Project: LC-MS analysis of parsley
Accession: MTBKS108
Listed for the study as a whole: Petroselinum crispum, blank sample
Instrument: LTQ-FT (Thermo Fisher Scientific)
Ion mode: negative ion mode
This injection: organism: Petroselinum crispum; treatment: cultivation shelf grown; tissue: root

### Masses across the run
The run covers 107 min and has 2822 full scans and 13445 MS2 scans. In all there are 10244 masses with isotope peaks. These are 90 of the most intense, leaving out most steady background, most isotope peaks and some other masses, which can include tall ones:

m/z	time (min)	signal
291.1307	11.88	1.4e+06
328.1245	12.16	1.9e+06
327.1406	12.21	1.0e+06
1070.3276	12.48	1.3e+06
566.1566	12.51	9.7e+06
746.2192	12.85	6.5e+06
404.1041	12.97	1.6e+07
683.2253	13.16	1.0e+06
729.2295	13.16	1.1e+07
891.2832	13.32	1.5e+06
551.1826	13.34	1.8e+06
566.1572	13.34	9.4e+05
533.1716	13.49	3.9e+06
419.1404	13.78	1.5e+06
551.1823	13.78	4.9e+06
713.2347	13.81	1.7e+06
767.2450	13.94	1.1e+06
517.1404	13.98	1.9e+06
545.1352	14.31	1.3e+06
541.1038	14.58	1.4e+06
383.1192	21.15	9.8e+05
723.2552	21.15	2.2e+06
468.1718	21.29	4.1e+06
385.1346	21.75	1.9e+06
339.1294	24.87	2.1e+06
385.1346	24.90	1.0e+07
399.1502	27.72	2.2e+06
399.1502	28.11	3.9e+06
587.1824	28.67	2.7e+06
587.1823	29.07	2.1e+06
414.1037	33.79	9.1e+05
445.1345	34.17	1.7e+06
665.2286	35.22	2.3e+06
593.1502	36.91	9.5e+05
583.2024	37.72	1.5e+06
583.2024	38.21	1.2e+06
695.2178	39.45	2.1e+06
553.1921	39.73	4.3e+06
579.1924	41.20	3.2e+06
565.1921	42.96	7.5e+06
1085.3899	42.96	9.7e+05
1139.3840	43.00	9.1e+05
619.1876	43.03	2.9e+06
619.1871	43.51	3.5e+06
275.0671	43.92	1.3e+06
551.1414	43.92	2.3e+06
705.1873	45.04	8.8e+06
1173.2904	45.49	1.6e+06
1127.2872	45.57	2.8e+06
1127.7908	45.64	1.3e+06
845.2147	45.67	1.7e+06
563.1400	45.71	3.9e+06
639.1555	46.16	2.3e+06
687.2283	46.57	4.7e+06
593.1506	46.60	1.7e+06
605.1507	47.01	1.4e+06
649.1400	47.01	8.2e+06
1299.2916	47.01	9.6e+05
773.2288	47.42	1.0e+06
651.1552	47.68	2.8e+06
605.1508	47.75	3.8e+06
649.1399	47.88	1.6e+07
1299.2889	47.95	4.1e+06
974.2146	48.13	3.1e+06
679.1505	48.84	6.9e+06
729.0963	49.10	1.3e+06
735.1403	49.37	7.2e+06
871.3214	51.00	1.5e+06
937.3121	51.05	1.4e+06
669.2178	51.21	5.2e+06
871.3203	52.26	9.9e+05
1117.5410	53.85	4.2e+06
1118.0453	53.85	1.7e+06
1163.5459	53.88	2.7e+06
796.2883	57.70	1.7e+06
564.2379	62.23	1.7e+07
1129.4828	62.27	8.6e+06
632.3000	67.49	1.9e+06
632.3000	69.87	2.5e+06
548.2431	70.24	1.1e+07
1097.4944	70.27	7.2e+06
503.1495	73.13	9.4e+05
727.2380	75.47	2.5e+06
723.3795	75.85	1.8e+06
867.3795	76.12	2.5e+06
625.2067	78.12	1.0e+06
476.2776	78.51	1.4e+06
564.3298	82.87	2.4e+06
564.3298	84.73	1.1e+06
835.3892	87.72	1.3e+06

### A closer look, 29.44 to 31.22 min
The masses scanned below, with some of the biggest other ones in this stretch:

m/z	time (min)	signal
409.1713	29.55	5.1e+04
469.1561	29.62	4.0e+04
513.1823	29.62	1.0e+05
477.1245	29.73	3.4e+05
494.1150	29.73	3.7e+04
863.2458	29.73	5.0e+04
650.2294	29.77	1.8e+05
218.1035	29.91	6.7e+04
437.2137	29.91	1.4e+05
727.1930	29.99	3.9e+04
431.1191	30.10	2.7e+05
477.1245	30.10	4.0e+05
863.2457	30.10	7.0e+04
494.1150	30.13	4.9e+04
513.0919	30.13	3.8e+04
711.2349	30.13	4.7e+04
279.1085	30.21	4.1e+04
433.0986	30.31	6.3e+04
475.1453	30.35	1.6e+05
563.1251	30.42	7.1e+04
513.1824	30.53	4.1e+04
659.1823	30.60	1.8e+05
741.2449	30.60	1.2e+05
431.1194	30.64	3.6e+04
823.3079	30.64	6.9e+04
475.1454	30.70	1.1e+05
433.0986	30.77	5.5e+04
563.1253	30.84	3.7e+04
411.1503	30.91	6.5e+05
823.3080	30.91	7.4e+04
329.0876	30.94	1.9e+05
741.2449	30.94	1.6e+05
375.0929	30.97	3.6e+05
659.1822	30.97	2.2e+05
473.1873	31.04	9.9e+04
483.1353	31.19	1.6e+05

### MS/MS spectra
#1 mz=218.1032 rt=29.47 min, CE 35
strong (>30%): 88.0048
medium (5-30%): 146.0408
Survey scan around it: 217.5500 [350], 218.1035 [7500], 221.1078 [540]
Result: The ion is C9H16NO5-. (p = 1.00).
Annotated peaks: 88.0048 = C2H2NO3-

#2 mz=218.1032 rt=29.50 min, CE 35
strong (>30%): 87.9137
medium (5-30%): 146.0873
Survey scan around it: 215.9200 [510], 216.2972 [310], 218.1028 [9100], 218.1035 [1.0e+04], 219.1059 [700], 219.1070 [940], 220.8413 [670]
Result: Ion formula probably C9H16NO5-. Some main peaks are unassigned, so the spectrum may be mixed.

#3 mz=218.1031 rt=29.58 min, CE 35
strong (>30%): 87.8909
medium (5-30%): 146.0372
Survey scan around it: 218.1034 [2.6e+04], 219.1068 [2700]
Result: Ion formula probably C9H16NO5-. A better scan would help confirm this. Some main peaks are unassigned, so the spectrum may be mixed.

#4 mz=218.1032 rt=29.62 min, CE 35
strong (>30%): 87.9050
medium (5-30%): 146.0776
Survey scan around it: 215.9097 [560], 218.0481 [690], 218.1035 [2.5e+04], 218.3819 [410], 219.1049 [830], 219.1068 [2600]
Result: Ion formula probably C9H16NO5-. Some main peaks are unassigned, so the spectrum may be mixed.

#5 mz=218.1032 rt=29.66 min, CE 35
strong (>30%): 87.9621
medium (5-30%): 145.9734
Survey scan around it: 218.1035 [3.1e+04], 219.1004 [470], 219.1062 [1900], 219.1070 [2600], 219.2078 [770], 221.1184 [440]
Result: Ion formula probably C9H16NO5-. Some main peaks are unassigned, so the spectrum may be mixed.

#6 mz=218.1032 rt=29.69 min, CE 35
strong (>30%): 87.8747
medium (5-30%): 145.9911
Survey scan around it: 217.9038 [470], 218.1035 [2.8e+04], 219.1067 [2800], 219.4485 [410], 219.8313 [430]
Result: Ion formula probably C9H16NO5-. Some main peaks are unassigned, so the spectrum may be mixed.

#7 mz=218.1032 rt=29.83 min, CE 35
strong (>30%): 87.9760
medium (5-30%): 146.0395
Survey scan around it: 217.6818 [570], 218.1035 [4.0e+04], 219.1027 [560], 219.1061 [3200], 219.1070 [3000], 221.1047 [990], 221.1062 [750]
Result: Ion formula probably C9H16NO5-. Some main peaks are unassigned, so the spectrum may be mixed.

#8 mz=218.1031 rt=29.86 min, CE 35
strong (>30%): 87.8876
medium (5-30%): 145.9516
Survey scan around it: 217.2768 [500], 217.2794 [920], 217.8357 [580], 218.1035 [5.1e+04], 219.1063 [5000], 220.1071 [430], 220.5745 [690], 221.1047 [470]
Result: Ion formula probably C9H16NO5-. Some main peaks are unassigned, so the spectrum may be mixed.

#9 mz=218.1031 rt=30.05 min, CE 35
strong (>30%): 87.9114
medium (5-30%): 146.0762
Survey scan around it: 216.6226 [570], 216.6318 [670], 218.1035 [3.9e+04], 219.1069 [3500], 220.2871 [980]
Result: Ion formula probably C9H16NO5-. Some main peaks are unassigned, so the spectrum may be mixed.

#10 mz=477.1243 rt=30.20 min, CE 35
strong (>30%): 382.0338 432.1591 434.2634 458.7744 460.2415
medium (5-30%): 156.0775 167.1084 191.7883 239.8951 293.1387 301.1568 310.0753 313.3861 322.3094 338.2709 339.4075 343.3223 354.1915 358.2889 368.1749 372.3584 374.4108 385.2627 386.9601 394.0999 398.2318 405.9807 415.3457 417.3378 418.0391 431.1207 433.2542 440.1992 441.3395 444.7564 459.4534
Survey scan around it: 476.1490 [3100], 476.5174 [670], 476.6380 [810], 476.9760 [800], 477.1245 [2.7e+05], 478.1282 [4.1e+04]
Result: Ion formula probably C19H25O14-. Some main peaks are unassigned, so the spectrum may be mixed.

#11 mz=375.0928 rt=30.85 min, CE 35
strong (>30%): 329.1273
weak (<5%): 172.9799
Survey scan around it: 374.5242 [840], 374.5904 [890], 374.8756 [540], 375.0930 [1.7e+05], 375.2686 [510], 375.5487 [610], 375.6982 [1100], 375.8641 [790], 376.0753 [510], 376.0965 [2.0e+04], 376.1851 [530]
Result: Ion formula probably C15H19O11-. A better scan would help confirm this. Some main peaks are unassigned, so the spectrum may be mixed.

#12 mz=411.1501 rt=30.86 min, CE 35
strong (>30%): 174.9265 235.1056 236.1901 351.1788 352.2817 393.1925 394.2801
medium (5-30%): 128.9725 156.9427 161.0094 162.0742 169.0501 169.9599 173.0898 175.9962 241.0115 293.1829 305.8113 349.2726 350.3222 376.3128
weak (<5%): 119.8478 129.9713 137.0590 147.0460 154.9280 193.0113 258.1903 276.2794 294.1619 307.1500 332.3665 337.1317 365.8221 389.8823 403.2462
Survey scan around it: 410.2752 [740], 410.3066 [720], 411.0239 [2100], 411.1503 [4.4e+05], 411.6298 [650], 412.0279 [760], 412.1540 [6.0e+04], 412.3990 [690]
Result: Ion formula probably C16H27O12-. A better scan would help confirm this. Some main peaks are unassigned, so the spectrum may be mixed.

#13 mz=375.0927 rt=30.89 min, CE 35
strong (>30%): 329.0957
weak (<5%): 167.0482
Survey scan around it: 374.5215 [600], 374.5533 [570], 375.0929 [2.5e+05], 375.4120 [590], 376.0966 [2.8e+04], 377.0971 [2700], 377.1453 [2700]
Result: Ion formula probably C15H19O11-. A better scan would help confirm this. Some main peaks are unassigned, so the spectrum may be mixed.

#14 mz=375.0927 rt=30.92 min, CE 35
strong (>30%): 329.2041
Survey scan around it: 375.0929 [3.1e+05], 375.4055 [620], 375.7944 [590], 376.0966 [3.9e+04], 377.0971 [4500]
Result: Ion formula probably C15H19O11-. A better scan would help confirm this. Some main peaks are unassigned, so the spectrum may be mixed.

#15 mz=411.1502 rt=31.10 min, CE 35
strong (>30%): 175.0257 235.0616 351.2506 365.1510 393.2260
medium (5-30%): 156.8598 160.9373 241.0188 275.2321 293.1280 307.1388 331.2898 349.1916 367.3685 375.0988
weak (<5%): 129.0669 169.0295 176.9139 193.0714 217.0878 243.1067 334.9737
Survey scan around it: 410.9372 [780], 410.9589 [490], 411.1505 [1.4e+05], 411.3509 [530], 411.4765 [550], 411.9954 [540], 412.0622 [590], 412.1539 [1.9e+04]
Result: Ion formula probably C16H27O12-. Some main peaks are unassigned, so the spectrum may be mixed.

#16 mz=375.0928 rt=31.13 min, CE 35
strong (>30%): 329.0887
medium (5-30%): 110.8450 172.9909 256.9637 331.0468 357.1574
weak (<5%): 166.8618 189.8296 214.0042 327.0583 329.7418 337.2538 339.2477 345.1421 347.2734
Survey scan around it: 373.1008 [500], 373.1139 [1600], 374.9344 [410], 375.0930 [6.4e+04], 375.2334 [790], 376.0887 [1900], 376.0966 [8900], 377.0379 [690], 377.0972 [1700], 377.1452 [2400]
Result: Ion formula probably C15H19O11-. (p = 0.59).
Annotated peaks: 329.0887 = C14H17O9- loss of CH2O2

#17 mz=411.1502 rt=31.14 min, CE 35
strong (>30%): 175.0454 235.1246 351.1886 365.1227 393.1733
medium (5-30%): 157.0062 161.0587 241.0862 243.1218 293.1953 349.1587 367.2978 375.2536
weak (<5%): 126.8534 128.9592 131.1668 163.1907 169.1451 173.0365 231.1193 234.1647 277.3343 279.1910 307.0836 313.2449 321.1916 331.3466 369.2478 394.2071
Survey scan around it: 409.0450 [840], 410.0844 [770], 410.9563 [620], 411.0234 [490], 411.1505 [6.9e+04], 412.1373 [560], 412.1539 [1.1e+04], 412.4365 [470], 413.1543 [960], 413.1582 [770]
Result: Ion formula probably C16H27O12-. Another ion of the same compound would help confirm this. Some main peaks are unassigned, so the spectrum may be mixed.

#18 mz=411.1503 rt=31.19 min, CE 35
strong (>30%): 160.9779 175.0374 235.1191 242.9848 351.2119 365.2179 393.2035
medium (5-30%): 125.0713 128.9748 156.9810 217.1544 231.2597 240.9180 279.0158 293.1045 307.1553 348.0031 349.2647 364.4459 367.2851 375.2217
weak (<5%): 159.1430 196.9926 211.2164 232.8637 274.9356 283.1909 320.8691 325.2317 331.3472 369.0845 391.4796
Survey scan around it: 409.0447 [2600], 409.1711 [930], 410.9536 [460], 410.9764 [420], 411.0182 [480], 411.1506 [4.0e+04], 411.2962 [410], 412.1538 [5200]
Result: Ion formula probably C16H27O12-. Some main peaks are unassigned, so the spectrum may be mixed.

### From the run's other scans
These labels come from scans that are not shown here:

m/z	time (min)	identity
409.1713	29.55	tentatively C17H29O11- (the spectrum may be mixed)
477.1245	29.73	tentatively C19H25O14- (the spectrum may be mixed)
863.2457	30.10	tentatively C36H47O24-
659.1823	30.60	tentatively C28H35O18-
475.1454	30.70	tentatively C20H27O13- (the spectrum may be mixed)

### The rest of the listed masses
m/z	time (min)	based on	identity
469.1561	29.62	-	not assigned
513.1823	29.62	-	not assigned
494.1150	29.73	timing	probably [M+NO3]- of the molecule that gives 477.1245 (tentatively C18H24O12)
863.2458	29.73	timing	probably [2M-H]- of the molecule that gives 477.1245 (tentatively C18H24O12)
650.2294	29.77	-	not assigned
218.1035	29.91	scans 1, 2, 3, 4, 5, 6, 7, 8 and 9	C9H16NO5-
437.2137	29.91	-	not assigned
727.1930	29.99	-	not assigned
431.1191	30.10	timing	probably [M-H]- of the molecule that gives 477.1245 (tentatively C18H24O12)
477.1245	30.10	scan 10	tentatively C19H25O14- (the spectrum may be mixed), which with 431.1191 and 494.1150 fits [M+HCOO]- of C18H24O12
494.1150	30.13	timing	probably [M+NO3]- of the molecule that gives 477.1245 (tentatively C18H24O12)
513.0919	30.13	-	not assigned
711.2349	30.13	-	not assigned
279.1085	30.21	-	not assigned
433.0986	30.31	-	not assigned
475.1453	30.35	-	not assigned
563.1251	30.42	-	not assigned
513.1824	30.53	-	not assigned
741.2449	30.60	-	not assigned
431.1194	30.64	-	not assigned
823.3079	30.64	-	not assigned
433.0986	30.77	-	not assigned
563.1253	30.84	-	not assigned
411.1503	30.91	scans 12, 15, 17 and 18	tentatively C16H27O12- (the spectrum may be mixed)
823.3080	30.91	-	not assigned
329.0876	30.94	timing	probably [M-H]- of the molecule that gives 375.0929 (tentatively C14H18O9)
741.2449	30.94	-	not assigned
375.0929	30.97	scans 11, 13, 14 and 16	tentatively C15H19O11- (the spectrum may be mixed), which with 329.0876 and 659.1822 fits [M+HCOO]- of C14H18O9
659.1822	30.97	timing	probably [2M-H]- of the molecule that gives 375.0929 (tentatively C14H18O9)
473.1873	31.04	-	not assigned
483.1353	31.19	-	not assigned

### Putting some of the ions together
- At 29.73 min, 3 masses probably come from one molecule, C18H24O12: 477.1245 [M+HCOO]-, 494.1150 [M+NO3]- and 863.2458 [2M-H]-.
- At 30.10 min, 3 masses probably come from one molecule, C18H24O12: 477.1245 [M+HCOO]-, 431.1191 [M-H]- and 494.1150 [M+NO3]-.
- At 30.97 min, 3 masses probably come from one molecule, C14H18O9: 375.0929 [M+HCOO]-, 329.0876 [M-H]- and 659.1822 [2M-H]-.